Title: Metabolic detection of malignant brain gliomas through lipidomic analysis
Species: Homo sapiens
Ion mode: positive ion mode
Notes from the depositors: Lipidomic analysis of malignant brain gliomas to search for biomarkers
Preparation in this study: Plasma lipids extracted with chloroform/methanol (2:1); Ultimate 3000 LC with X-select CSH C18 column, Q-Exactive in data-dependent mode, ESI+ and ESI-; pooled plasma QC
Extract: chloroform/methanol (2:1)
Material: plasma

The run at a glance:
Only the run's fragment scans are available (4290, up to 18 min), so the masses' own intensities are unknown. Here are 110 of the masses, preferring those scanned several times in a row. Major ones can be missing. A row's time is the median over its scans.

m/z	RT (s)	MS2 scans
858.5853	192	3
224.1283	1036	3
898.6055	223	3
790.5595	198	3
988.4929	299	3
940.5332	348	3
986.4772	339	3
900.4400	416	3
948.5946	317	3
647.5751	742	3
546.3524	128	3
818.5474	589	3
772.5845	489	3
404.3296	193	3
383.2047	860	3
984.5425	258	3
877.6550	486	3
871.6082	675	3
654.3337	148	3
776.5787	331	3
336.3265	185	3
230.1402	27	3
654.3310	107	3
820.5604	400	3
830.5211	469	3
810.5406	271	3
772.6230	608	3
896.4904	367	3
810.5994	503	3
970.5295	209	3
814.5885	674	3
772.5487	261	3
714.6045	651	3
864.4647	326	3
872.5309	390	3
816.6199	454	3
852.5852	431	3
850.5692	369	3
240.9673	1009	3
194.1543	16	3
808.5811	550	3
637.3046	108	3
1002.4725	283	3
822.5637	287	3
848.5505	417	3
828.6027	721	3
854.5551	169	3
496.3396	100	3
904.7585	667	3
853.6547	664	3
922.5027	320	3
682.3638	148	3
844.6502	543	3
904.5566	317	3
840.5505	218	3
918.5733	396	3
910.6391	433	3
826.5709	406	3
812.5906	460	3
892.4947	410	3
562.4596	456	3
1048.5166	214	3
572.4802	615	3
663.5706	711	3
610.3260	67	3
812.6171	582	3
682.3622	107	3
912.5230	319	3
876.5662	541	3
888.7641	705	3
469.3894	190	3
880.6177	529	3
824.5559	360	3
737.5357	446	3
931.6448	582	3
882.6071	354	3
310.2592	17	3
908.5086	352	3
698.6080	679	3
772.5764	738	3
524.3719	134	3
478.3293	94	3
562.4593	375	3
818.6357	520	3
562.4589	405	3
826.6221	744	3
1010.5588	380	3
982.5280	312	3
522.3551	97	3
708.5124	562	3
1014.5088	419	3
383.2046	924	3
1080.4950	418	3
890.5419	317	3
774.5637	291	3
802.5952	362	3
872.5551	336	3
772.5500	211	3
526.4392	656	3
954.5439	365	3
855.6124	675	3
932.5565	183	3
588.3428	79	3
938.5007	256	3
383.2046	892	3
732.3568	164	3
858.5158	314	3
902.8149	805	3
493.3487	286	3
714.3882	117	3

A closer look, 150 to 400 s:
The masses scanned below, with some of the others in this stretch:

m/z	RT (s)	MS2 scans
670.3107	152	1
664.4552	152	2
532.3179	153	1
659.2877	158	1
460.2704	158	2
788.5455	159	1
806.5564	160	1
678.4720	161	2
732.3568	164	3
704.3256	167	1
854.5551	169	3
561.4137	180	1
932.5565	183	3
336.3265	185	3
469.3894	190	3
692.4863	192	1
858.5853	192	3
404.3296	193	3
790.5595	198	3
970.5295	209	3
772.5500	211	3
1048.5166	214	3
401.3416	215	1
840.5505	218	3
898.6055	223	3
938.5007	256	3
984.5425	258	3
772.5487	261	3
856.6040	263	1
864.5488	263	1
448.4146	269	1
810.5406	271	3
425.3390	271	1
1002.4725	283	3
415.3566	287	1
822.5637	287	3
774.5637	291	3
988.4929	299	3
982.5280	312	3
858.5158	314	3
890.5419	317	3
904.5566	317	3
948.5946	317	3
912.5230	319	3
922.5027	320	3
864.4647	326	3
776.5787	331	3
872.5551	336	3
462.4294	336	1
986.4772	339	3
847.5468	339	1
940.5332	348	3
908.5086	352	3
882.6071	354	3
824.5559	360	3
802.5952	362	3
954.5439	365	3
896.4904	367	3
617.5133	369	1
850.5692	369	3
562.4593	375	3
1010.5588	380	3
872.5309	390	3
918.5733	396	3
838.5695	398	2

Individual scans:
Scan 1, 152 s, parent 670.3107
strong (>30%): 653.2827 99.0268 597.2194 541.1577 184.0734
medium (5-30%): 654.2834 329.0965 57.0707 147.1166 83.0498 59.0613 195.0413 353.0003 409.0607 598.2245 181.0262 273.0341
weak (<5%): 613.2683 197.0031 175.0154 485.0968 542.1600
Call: Small ions: 59.0613 C2H7N2+, 57.0707 C4H9+.

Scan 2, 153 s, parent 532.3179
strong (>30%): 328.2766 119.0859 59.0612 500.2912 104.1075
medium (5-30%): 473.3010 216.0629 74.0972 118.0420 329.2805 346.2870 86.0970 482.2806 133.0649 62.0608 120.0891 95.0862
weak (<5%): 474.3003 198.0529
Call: Small ions: 119.0859 C9H11+, 104.1075 C5H14NO+, 95.0862 C7H11+, 86.0970 C5H12N+, 74.0972 C4H12N+, 62.0608 C2H8NO+, 59.0612 C2H7N2+.

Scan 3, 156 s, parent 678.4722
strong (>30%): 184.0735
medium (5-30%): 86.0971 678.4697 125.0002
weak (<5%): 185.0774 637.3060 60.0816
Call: Ion C35H69NO9P+, likely [M+H]+ of C35H68NO9P; structure open. (p = 0.83).
Peak assignments: 678.4697 precursor; 125.0002 C2H6O4P+; 86.0971 C5H12N+

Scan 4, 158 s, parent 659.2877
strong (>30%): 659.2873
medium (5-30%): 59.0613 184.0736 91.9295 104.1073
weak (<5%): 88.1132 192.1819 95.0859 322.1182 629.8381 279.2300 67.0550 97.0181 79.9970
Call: Small ions: 104.1073 C5H14NO+, 95.0859 C7H11+, 88.1132 C5H14N+, 67.0550 C5H7+, 59.0613 C2H7N2+.

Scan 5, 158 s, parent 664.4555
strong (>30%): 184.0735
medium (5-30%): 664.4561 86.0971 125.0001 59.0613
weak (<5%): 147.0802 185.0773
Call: Probably PC 26:1;O, C34H66NO9P, as [M+H]+. (p = 0.77).
Peak assignments: 664.4561 precursor; 147.0802 C10H11O+; 125.0001 C2H6O4P+; 86.0971 C5H12N+

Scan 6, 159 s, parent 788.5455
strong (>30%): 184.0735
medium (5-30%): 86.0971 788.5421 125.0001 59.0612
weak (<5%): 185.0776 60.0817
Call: Probably PS 36:2, C42H78NO10P, as [M+H]+. (p = 0.85).
Peak assignments: 788.5421 precursor; 125.0001 C2H6O4P+; 86.0971 C5H12N+

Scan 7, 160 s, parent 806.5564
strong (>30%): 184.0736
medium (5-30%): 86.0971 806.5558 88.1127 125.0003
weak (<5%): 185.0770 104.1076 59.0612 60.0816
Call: Ion formula C42H81NO11P+; adduct and structure open. (p = 0.96). Likely class: Glycerophospholipids.
Peak assignments: 806.5558 precursor; 125.0003 C2H6O4P+; 88.1127 C5H14N+; 86.0971 C5H12N+

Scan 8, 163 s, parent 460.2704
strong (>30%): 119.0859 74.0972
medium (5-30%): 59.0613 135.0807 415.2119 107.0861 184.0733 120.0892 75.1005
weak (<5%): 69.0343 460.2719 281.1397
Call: Small ions: 119.0859 C9H11+, 107.0861 C8H11+, 74.0972 C4H12N+, 59.0613 C2H7N2+. Ranked ion formulas (unconfirmed): C27H34N5O2+ 0.11. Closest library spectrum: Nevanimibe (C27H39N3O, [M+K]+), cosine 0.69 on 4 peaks; too weak to name it.

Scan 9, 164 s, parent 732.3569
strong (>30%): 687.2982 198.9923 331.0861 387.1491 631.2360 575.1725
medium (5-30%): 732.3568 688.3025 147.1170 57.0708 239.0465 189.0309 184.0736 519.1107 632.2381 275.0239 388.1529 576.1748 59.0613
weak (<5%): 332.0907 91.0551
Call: Small ions: 147.1170 C11H15+, 59.0613 C2H7N2+, 57.0708 C4H9+.

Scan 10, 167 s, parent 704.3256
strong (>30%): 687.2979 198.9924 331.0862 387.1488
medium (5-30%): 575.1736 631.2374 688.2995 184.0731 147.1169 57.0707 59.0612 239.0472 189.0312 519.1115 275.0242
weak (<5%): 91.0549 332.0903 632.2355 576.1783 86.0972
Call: Level 4: C38H44F2N5O6+.
Peak assignments: 687.2979 C38H41F2N4O6+ (NH3 lost); 632.2355 C33H32F2N5O6+ (C5H12 lost); 631.2374 C34H33F2N4O6+ (C4H11N lost); 575.1736 C30H25F2N4O6+; 519.1115 C26H17F2N4O6+; 147.1169 C11H15+; 59.0612 C2H7N2+; 57.0707 C4H9+

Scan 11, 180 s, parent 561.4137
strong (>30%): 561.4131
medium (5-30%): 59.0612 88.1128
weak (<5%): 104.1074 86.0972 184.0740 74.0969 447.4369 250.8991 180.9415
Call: Small ions: 104.1074 C5H14NO+, 88.1128 C5H14N+, 86.0972 C5H12N+, 74.0969 C4H12N+, 59.0612 C2H7N2+.

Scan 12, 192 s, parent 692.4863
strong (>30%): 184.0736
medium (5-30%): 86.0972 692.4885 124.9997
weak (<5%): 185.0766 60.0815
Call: Ion formula C36H71NO9P+; adduct and structure open. (p = 0.97).
Peak assignments: 692.4885 precursor; 124.9997 C2H6O4P+; 86.0972 C5H12N+

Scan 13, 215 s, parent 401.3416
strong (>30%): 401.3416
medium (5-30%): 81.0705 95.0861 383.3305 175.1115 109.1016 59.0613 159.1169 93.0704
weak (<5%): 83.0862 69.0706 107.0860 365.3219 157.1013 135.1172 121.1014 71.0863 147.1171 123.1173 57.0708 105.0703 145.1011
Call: Ion formula C27H45O2+; adduct and structure open. (p = 1.00).
Peak assignments: 401.3416 precursor; 383.3305 C27H43O+ (H2O lost); 365.3219 C27H41+ (2 H2O lost); 175.1115 C12H15O+; 159.1169 C12H15+; 157.1013 C12H13+; 147.1171 C11H15+; 145.1011 C11H13+; 135.1172 C10H15+; 123.1173 C9H15+; 121.1014 C9H13+; 109.1016 C8H13+; 107.0860 C8H11+; 105.0703 C8H9+; 95.0861 C7H11+; 93.0704 C7H9+; 83.0862 C6H11+; 81.0705 C6H9+; 71.0863 C5H11+; 69.0706 C5H9+; 57.0708 C4H9+

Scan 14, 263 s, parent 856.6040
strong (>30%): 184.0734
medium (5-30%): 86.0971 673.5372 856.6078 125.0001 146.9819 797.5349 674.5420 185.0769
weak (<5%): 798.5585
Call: Best ion formula, uncertain: C45H88NNaO10P+. Another ion of the same compound would help confirm this. (p = 0.83).
Peak assignments: 856.6078 precursor; 797.5349 C42H79NaO10P+ (C3H9N lost); 146.9819 C2H5NaO4P+; 86.0971 C5H12N+

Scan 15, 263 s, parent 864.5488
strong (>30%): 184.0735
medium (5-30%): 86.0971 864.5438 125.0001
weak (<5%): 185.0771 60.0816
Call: Level 4: C51H79NO8P+.
Peak assignments: 125.0001 C2H6O4P+; 86.0971 C5H12N+

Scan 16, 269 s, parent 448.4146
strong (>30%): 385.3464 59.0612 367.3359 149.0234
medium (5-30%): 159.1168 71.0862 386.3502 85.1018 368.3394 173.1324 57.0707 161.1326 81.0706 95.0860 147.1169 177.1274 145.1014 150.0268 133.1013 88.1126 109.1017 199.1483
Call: Best ion formula, uncertain: C29H54NO2+. (p = 0.81).
Peak assignments: 385.3464 C27H45O+; 367.3359 C27H43+; 199.1483 C15H19+; 177.1274 C12H17O+; 173.1324 C13H17+; 161.1326 C12H17+; 159.1168 C12H15+; 147.1169 C11H15+; 145.1014 C11H13+; 133.1013 C10H13+; 109.1017 C8H13+; 95.0860 C7H11+; 85.1018 C6H13+; 81.0706 C6H9+; 71.0862 C5H11+; 57.0707 C4H9+
Candidates for C29H50O2 [M+NH4]+, with the chance of each: Ikshusterol, CCC(CCC(C)C1CCC2C3C(O)C=C4CC(O)CCC4(C)C3CCC12C)C(C)C (0.32); CC(C)CCCC(C)C1CCC2C3CC=C4C(C)(C)C(O)CCC4(C)C3CC(O)C12C (0.07); CCOC1CC2C3CC=C4CC(O)CCC4(C)C3CCC2(C)C1C(C)CCCC(C)C (0.06); not listed (0.55)

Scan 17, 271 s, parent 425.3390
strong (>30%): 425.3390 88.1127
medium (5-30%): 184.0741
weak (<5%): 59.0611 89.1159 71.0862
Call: Small ions: 88.1127 C5H14N+, 59.0611 C2H7N2+. Ranked ion formulas (unconfirmed): C24H45N2O4+ 0.25.

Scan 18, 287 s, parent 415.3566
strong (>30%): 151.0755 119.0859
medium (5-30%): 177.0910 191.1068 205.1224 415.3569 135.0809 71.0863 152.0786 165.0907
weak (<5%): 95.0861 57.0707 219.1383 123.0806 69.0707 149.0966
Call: Ion formula C28H47O2+; adduct and structure open. (p = 0.94).
Peak assignments: 415.3569 precursor; 219.1383 C14H19O2+; 205.1224 C13H17O2+; 191.1068 C12H15O2+; 177.0910 C11H13O2+; 165.0907 C10H13O2+; 151.0755 C9H11O2+; 135.0809 C9H11O+; 119.0859 C9H11+; 95.0861 C7H11+; 71.0863 C5H11+; 57.0707 C4H9+
Candidates for C28H46O2 [M+H]+, with the chance of each: CC(C)=CCCC(C)CCCC(C)CCCC1(C)CCc2cc(O)c(C)c(C)c2O1 (0.23); CC(=CCCC1(C)CCc2c(C)c(O)cc(C)c2O1)CCCC(C)CCCC(C)C (0.16); CC(=CCC1=C(C)C(=O)C=C(C)C1=O)CCCC(C)CCCC(C)CCCC(C)C (0.03); not listed (0.58)

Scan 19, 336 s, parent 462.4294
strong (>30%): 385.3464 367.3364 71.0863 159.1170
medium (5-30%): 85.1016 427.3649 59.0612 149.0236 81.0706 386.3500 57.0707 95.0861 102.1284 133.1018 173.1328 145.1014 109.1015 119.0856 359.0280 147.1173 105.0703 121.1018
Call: Ranked ion formulas (unconfirmed): C30H56NO2+ 0.62. The first would be C30H55NO2 as [M+H]+. Under C30H56NO2+: fragments: 385.3464 C27H45O+, 367.3364 C27H43+, 173.1328 C13H17+, 159.1170 C12H15+, 147.1173 C11H15+, 145.1014 C11H13+, 133.1018 C10H13+, 121.1018 C9H13+, 119.0856 C9H11+, 109.1015 C8H13+, 105.0703 C8H9+, 102.1284 C6H16N+, 95.0861 C7H11+, 85.1016 C6H13+, 81.0706 C6H9+, 71.0863 C5H11+, 57.0707 C4H9+.

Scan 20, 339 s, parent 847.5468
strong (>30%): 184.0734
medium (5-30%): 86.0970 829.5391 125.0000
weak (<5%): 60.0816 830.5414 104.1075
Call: Losses from the precursor: H2O to 829.5391. Small ions: 86.0970 C5H12N+.

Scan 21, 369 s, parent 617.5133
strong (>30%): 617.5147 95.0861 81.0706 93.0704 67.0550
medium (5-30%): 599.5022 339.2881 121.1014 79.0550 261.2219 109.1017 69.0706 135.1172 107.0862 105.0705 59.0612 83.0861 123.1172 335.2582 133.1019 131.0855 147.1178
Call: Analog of DG 36:6; mass difference +4.0313, +H4. So [M+H]+ of C39H68O5. The scaffold is a hypothesis.
Peak assignments: 617.5147 precursor; 335.2582 C21H35O3+; 261.2219 C18H29O+; 147.1178 C11H15+; 135.1172 C10H15+; 133.1019 C10H13+; 131.0855 C10H11+; 123.1172 C9H15+; 121.1014 C9H13+; 109.1017 C8H13+; 107.0862 C8H11+; 105.0705 C8H9+; 95.0861 C7H11+; 93.0704 C7H9+; 83.0861 C6H11+; 81.0706 C6H9+; 79.0550 C6H7+; 69.0706 C5H9+; 67.0550 C5H7+

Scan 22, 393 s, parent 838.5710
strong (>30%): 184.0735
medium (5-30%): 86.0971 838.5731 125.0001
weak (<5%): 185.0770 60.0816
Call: Best ion formula, uncertain: C45H86KNO8P+.
Peak assignments: 838.5731 precursor; 86.0971 C5H12N+

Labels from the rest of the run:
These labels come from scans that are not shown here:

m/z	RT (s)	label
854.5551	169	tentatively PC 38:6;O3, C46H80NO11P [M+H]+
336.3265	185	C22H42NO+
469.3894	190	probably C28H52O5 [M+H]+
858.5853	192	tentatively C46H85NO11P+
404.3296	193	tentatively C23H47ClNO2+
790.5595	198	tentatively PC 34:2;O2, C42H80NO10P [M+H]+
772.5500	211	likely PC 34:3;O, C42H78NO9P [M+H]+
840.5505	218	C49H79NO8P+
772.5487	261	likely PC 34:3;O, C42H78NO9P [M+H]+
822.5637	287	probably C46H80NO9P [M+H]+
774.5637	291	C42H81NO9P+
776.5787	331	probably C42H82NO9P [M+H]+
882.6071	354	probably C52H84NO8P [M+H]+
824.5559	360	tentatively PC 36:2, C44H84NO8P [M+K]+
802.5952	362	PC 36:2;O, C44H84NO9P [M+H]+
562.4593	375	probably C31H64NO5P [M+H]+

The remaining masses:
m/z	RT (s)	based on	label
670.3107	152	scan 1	unlabelled
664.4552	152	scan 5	likely PC 26:1;O, C34H66NO9P [M+H]+
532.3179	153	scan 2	unlabelled
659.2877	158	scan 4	unlabelled
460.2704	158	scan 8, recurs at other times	unlabelled (perhaps background, or a peak's tail)
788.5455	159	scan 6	likely PS 36:2, C42H78NO10P [M+H]+
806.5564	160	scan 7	C42H81NO11P+
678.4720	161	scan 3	probably C35H68NO9P [M+H]+
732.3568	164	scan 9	unlabelled
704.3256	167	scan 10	C38H44F2N5O6+
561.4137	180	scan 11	unlabelled
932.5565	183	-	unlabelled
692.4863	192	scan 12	C36H71NO9P+
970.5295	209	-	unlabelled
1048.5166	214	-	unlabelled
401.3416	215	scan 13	C27H45O2+
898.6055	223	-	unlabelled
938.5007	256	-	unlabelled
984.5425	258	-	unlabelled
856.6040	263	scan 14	tentatively C45H88NNaO10P+
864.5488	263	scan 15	C51H79NO8P+
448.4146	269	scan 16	tentatively C29H54NO2+
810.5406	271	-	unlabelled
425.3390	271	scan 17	unlabelled
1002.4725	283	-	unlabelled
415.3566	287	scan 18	C28H47O2+
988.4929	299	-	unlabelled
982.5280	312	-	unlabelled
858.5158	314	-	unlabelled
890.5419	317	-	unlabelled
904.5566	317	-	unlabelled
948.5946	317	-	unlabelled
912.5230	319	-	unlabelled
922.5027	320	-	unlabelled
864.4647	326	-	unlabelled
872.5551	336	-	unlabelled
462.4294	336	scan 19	unlabelled
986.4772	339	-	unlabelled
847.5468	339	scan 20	unlabelled
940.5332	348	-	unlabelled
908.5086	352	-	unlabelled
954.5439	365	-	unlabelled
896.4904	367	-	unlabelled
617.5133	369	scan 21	probably C39H68O5 [M+H]+
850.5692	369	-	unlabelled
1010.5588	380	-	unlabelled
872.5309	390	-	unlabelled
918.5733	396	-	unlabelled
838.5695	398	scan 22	tentatively C45H86KNO8P+